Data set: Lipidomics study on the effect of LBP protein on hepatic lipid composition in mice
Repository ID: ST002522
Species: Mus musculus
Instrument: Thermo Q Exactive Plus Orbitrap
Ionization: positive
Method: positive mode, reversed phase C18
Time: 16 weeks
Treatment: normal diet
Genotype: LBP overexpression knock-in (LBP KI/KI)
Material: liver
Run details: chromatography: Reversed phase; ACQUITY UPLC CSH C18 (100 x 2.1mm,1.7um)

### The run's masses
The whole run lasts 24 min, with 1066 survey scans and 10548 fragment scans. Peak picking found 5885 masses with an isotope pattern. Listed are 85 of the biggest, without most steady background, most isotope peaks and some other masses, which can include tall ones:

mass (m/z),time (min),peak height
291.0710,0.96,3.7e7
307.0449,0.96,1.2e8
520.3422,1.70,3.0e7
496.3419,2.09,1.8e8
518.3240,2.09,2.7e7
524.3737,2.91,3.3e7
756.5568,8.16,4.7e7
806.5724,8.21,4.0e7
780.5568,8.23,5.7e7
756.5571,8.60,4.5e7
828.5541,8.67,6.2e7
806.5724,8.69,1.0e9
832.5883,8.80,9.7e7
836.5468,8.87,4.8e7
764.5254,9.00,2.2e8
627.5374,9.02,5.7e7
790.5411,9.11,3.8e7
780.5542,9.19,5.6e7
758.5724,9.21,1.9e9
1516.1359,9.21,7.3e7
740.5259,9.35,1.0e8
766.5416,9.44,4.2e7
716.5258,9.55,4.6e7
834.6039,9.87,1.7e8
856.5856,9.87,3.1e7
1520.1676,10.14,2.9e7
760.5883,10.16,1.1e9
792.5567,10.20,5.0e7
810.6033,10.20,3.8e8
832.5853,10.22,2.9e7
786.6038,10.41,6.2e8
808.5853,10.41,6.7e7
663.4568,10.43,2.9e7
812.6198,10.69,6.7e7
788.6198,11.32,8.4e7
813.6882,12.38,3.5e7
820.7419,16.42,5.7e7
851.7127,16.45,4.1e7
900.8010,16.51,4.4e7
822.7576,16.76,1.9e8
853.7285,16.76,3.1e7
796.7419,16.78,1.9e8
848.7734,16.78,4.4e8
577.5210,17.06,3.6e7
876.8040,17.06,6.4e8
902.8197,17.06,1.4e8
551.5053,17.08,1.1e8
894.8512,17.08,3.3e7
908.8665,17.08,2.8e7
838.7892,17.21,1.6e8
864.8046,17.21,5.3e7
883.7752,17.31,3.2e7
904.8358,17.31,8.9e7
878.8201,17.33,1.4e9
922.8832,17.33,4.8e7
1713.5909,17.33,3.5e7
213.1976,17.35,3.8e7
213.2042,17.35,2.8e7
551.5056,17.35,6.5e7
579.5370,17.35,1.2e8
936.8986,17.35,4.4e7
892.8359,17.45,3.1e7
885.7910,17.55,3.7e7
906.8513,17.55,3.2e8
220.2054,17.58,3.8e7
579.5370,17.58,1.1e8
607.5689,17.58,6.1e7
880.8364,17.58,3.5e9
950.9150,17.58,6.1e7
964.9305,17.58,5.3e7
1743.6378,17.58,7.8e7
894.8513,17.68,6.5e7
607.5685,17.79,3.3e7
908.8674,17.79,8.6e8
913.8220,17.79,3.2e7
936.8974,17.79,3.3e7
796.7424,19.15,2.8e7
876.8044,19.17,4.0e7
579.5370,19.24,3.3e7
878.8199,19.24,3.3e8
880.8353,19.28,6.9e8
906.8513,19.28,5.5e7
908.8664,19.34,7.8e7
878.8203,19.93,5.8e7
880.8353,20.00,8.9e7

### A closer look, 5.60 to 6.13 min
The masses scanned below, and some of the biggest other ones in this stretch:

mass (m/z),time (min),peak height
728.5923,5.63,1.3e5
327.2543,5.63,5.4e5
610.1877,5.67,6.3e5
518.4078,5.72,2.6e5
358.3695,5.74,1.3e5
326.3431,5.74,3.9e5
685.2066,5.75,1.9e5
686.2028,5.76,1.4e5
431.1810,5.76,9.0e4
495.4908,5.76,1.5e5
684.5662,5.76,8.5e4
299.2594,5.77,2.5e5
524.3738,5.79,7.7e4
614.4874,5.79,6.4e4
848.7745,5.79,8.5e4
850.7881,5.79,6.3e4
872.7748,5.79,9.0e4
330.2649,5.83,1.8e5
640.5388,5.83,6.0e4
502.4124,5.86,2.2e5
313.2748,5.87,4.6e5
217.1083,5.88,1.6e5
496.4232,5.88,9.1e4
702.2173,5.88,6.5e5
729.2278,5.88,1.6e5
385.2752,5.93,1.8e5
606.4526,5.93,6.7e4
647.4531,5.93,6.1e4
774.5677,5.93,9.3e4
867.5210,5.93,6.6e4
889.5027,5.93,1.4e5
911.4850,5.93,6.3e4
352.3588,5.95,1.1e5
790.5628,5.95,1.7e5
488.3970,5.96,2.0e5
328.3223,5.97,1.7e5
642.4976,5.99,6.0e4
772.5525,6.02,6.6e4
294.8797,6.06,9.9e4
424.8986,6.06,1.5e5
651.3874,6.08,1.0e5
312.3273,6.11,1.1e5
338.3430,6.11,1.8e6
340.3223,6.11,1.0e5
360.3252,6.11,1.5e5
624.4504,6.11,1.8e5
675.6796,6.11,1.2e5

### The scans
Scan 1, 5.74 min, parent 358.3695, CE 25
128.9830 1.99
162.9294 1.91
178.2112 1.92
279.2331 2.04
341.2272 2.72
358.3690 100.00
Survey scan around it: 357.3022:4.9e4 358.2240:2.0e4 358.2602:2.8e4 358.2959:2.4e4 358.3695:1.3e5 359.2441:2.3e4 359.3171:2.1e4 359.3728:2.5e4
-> Best ion formula, uncertain: C22H48NO2+.

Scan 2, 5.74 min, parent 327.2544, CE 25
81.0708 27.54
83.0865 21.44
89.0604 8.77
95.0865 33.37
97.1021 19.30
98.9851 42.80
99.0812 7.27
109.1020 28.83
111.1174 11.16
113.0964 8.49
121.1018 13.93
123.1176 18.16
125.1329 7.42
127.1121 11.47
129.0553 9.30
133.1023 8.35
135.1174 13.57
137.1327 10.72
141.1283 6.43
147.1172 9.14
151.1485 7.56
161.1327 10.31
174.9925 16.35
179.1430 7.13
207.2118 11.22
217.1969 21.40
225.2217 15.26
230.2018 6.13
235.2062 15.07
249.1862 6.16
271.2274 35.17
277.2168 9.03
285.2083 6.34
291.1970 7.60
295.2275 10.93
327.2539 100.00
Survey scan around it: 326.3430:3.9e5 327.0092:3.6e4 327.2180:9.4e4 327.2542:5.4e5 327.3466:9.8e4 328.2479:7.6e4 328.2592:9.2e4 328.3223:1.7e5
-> Ion formula C19H35O4+; adduct and structure open. This scan alone may not settle the call. (p = 0.95).
Annotated peaks: 327.2539: C19H35O4+ precursor | 285.2083: C16H29O4+ (loss of C3H6) | 249.1862: C16H25O2+ | 217.1969: C16H25+ | 207.2118: C15H27+ (loss of C4H8O4) | 151.1485: C11H19+ (loss of C8H16O4) | 147.1172: C11H15+ | 141.1283: C9H17O+ (loss of C10H18O3) | 137.1327: C10H17+ (loss of C9H18O4) | 135.1174: C10H15+ (loss of C9H20O4) | 133.1023: C10H13+ | 129.0553: C6H9O3+ (loss of C13H26O) | 127.1121: C8H15O+ | 125.1329: C9H17+ | 123.1176: C9H15+ | 121.1018: C9H13+ | 113.0964: C7H13O+ | 111.1174: C8H15+ | 109.1020: C8H13+ | 99.0812: C6H11O+ | 97.1021: C7H13+ | 95.0865: C7H11+ | 83.0865: C6H11+ | 81.0708: C6H9+

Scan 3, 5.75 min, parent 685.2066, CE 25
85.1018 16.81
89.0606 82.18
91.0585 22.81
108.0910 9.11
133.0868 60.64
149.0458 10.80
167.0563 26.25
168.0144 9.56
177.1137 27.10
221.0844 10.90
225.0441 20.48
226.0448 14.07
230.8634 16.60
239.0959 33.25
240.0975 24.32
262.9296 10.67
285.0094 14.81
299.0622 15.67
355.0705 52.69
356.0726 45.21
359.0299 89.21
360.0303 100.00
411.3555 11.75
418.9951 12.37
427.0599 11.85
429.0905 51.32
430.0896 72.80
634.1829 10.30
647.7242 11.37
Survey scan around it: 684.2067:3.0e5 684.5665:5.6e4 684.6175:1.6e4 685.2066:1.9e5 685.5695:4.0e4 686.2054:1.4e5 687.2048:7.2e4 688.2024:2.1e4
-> Likely siloxane background ion. This scan alone may not settle the call. (p = 0.93)

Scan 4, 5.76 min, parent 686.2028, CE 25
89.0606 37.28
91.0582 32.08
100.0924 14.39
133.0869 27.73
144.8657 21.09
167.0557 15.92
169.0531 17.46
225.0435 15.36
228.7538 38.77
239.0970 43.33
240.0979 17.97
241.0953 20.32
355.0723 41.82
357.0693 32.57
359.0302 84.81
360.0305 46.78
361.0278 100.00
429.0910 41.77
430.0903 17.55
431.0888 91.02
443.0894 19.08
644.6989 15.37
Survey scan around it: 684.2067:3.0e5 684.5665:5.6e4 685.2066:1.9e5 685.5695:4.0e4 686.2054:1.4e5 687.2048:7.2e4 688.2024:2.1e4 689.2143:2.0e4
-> By mass alone: 133.0869 C6H13O3+, 89.0606 C4H9O2+. Possible markers: 133.0869 (polyethylene glycol unit), 89.0606 (polyethylene glycol unit). No confident formula. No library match.

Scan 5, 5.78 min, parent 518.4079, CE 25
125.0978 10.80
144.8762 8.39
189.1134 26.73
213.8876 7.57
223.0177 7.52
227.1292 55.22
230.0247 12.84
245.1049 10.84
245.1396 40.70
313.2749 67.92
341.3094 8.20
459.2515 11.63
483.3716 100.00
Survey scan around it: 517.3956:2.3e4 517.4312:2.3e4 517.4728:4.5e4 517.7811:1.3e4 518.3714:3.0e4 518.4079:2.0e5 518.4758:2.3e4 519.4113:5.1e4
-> Best ion formula, uncertain: C28H56NO7+.
Annotated peaks: 483.3716: C28H51O6+ (loss of H2O + NH3) | 245.1396: C12H21O5+ | 245.1049: C11H17O6+ | 227.1292: C12H19O4+ | 189.1134: C9H17O4+ | 125.0978: C8H13O+

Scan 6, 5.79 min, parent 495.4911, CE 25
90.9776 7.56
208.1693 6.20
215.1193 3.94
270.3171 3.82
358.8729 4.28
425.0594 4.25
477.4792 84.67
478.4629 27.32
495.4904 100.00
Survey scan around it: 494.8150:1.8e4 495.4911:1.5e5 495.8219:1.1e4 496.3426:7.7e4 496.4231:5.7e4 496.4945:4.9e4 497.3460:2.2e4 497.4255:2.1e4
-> Best ion formula, uncertain: C31H63N2O2+. This scan alone may not settle the call.

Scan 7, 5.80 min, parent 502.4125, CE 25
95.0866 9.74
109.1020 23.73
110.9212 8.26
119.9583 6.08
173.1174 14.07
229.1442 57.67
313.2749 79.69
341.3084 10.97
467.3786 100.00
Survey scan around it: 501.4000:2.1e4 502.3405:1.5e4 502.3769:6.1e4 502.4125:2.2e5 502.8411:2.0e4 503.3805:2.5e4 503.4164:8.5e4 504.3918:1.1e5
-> Best ion formula, uncertain: C28H56NO6+.

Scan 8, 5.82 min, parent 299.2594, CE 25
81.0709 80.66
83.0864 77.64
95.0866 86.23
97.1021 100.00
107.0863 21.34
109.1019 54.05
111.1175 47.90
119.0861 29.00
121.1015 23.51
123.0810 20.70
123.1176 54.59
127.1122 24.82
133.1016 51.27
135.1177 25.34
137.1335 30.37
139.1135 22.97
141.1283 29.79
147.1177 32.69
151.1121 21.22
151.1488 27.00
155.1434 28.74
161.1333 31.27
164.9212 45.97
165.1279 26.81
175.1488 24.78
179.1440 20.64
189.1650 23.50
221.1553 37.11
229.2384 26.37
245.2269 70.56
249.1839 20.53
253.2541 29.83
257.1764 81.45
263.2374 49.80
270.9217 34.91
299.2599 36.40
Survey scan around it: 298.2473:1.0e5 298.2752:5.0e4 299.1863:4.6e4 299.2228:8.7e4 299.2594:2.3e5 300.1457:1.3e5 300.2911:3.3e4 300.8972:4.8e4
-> Ion C18H35O3+, likely [M+H]+ of C18H34O3; structure open. (p = 0.77).
Chance of each structure for C18H34O3 [M+H]+: FA 18:1+1O, CCCCCCCCC1OC1CCCCCCCC(=O)O (0.11) | 10-Oxooctadecanoic acid, CCCCCCCCC(=O)CCCCCCCCC(=O)O (0.05) | 12-Oxooctadecanoic acid, CCCCCCC(=O)CCCCCCCCCCC(=O)O (0.04) | not listed (0.80)
Annotated peaks: 299.2599: C18H35O3+ precursor | 253.2541: C17H33O+ (loss of CH2O2) | 161.1333: C12H17+ | 155.1434: C10H19O+ (loss of C8H16O2) | 151.1488: C11H19+ (loss of C7H16O3) | 151.1121: C10H15O+ | 147.1177: C11H15+ | 141.1283: C9H17O+ (loss of C9H18O2) | 139.1135: C9H15O+ (loss of C9H20O2) | 137.1335: C10H17+ (loss of C8H18O3) | 135.1177: C10H15+ | 133.1016: C10H13+ | 127.1122: C8H15O+ (loss of C10H20O2) | 123.1176: C9H15+ (loss of C9H20O3) | 123.0810: C8H11O+ | 121.1015: C9H13+ | 119.0861: C9H11+ | 111.1175: C8H15+ (loss of C10H20O3) | 109.1019: C8H13+ (loss of C10H22O3) | 107.0863: C8H11+ | 97.1021: C7H13+ | 95.0866: C7H11+ | 83.0864: C6H11+ | 81.0709: C6H9+

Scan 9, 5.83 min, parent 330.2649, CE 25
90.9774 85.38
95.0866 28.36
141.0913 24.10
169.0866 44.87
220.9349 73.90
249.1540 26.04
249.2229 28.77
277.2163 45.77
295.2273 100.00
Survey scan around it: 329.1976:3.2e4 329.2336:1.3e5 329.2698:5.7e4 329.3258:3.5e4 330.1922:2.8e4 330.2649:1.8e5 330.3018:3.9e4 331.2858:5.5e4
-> Ion formula C18H36NO4+; adduct and structure open. This scan alone may not settle the call.

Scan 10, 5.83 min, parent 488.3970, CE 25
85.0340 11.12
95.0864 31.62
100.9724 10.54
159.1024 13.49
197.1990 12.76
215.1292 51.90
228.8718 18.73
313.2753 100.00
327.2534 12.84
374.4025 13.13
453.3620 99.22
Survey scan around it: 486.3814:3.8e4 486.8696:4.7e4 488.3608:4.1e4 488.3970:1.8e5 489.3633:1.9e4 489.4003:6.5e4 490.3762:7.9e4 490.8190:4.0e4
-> Best ion formula, uncertain: C27H54NO6+.
Annotated peaks: 453.3620: C27H49O5+ (loss of H2O + NH3) | 313.2753: C19H37O3+ (loss of C8H17NO3) | 215.1292: C11H19O4+ | 159.1024: C8H15O3+ | 95.0864: C7H11+

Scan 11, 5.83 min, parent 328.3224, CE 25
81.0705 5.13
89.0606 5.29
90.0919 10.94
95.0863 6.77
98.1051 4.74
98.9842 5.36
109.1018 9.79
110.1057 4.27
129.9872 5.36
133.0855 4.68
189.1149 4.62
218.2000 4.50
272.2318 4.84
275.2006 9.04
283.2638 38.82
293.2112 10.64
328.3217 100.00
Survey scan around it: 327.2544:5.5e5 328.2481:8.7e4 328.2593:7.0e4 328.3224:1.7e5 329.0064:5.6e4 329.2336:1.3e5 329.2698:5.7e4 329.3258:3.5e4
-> By mass alone: 109.1018 C8H13+, 95.0863 C7H11+, 90.0919 C4H12NO+, 89.0606 C4H9O2+, 81.0705 C6H9+. No confident formula. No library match. The spectrum may be mixed.

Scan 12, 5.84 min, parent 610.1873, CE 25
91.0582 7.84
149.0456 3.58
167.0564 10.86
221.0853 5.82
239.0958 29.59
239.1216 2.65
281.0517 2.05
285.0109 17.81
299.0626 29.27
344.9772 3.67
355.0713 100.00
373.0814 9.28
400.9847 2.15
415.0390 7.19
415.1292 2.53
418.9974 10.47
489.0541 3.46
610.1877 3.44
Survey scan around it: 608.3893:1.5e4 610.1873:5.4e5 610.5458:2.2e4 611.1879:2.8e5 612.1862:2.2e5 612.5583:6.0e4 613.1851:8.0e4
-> Likely siloxane background ion. (p = 0.95)

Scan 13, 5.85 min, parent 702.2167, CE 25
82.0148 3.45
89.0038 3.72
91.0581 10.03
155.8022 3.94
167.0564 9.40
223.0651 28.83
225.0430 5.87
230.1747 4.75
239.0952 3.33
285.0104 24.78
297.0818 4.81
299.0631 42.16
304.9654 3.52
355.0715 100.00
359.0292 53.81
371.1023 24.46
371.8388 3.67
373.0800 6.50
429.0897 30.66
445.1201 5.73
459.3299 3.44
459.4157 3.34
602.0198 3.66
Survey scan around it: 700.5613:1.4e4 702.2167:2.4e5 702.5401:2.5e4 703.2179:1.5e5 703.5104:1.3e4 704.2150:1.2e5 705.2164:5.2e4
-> Likely siloxane background ion. (p = 0.95)

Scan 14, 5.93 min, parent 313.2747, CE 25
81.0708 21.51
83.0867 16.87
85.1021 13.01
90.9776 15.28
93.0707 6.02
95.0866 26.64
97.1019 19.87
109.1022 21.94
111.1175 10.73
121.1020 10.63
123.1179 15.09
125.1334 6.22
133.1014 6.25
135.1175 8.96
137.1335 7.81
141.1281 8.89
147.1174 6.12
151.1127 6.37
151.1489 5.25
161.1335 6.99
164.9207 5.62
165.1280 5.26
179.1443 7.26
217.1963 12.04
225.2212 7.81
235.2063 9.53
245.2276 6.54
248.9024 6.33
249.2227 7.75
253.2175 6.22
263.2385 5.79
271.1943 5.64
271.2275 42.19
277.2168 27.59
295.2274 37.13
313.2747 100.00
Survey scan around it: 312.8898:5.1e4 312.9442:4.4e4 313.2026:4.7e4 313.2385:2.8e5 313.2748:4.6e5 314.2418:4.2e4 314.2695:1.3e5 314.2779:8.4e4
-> Ion formula C19H37O3+; adduct and structure open. Possibly formed in the source. (p = 0.99) The spectrum may be mixed.
Annotated peaks: 313.2747: C19H37O3+ precursor | 263.2385: C18H31O+ | 253.2175: C16H29O2+ (loss of C3H8O) | 249.2227: C17H29O+ | 245.2276: C18H29+ | 217.1963: C16H25+ | 165.1280: C11H17O+ | 161.1335: C12H17+ | 151.1489: C11H19+ (loss of C8H18O3) | 151.1127: C10H15O+ | 147.1174: C11H15+ | 141.1281: C9H17O+ (loss of C10H20O2) | 137.1335: C10H17+ (loss of C9H20O3) | 135.1175: C10H15+ | 133.1014: C10H13+ | 125.1334: C9H17+ (loss of C10H20O3) | 123.1179: C9H15+ (loss of C10H22O3) | 121.1020: C9H13+ | 111.1175: C8H15+ | 109.1022: C8H13+ | 97.1019: C7H13+ | 95.0866: C7H11+ | 93.0707: C7H9+ | 85.1021: C6H13+ | 83.0867: C6H11+ | 81.0708: C6H9+

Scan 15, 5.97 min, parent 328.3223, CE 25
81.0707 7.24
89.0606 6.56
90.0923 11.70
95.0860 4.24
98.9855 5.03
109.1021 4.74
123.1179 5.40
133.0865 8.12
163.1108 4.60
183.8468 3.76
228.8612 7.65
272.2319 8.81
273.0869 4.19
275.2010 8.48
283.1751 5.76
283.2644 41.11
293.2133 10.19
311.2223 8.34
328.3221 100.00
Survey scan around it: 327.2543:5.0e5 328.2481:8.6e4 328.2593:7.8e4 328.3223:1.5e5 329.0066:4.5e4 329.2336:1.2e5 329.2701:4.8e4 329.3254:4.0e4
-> Best ion formula, uncertain: C20H42NO2+. Another ion of the same compound would help confirm this. (p = 0.72) The spectrum may be mixed.
Annotated peaks: 328.3221: C20H42NO2+ precursor | 283.2644: C18H35O2+ (loss of C2H7N) | 123.1179: C9H15+ | 109.1021: C8H13+ | 95.0860: C7H11+ | 90.0923: C4H12NO+ | 81.0707: C6H9+

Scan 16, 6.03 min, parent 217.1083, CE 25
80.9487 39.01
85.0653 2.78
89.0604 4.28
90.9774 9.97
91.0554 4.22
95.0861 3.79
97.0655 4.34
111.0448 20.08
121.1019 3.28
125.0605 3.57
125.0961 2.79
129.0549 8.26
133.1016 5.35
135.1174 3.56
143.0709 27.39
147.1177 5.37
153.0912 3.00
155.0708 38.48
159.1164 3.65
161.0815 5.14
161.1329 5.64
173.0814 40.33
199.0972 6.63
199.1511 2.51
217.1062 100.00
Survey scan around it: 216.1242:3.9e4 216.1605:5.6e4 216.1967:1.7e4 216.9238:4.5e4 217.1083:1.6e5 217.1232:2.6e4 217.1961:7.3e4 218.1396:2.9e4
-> By mass alone: 147.1177 C11H15+, 125.0605 C7H9O2+, 111.0448 C6H7O2+, 97.0655 C6H9O+, 95.0861 C7H11+, 89.0604 C4H9O2+, 85.0653 C5H9O+. No confident formula. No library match. The spectrum may be mixed.

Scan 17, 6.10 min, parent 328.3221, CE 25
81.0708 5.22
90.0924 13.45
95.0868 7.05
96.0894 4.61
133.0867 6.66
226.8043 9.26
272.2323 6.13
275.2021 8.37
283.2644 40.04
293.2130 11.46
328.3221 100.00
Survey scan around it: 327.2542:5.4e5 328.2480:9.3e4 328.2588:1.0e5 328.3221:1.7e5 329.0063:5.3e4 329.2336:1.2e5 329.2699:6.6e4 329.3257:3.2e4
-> Ion formula C20H42NO2+; adduct and structure open. (p = 0.99).
Chance of each structure for C20H41NO2 [M+H]+: 2-(dimethylamino)ethyl hexadecanoate, CCCCCCCCCCCCCCCC(=O)OCCN(C)C (0.25) | 1-(dimethylamino)ethyl hexadecanoate, CCCCCCCCCCCCCCCC(=O)OC(C)N(C)C (0.07) | N-ethyl-N-(2-hydroxyethyl)hexadecanamide, CCCCCCCCCCCCCCCC(=O)N(CC)CCO (0.06) | not listed (0.62)
Annotated peaks: 328.3221: C20H42NO2+ precursor | 283.2644: C18H35O2+ (loss of C2H7N) | 95.0868: C7H11+ | 90.0924: C4H12NO+ | 81.0708: C6H9+

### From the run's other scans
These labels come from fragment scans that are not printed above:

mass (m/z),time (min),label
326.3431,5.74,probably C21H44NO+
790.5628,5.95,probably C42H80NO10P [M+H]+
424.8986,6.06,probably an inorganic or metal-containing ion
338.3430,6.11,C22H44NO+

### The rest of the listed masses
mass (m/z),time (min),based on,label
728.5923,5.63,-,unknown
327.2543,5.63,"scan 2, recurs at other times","probably C19H35O4+ (perhaps background, or a peak's tail)"
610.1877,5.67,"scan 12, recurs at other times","probably a siloxane background ion (perhaps background, or a peak's tail)"
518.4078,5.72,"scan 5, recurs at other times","tentatively C28H56NO7+ (perhaps background, or a peak's tail)"
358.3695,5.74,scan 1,tentatively C22H48NO2+
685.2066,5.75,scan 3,probably a siloxane background ion
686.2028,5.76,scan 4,unknown
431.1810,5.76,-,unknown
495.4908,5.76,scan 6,tentatively C31H63N2O2+
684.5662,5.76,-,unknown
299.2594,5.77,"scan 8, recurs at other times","probably C18H34O3 [M+H]+ (perhaps background, or a peak's tail)"
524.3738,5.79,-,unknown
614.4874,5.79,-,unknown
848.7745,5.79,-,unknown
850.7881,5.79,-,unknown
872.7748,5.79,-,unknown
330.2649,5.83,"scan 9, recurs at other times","probably C18H36NO4+ (perhaps background, or a peak's tail)"
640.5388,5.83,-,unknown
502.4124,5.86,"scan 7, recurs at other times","tentatively C28H56NO6+ (perhaps background, or a peak's tail)"
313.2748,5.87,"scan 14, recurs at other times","C19H37O3+ (the spectrum may be mixed) (perhaps background, or a peak's tail)"
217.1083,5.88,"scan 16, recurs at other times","unknown (perhaps background, or a peak's tail)"
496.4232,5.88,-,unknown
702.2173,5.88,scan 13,probably a siloxane background ion
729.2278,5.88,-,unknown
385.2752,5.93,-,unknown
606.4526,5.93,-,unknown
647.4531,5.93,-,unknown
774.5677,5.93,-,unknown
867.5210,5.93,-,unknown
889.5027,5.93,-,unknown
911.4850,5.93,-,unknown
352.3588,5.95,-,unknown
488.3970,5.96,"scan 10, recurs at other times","tentatively C27H54NO6+ (perhaps background, or a peak's tail)"
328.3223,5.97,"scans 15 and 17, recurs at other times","tentatively C20H42NO2+ (the spectrum may be mixed) (perhaps background, or a peak's tail)"
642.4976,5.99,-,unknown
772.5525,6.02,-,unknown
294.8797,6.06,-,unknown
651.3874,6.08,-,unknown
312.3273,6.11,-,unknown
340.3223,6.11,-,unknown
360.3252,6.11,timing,probably [M+Na]+ of the molecule that gives 338.3430 (C22H43NO)
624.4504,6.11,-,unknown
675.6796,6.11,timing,probably [2M+H]+ of the molecule that gives 338.3430 (C22H43NO)

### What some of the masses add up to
- At 6.11 min, 3 masses probably come from one molecule, C22H43NO: 338.3430 [M+H]+, 360.3252 [M+Na]+ and 675.6796 [2M+H]+.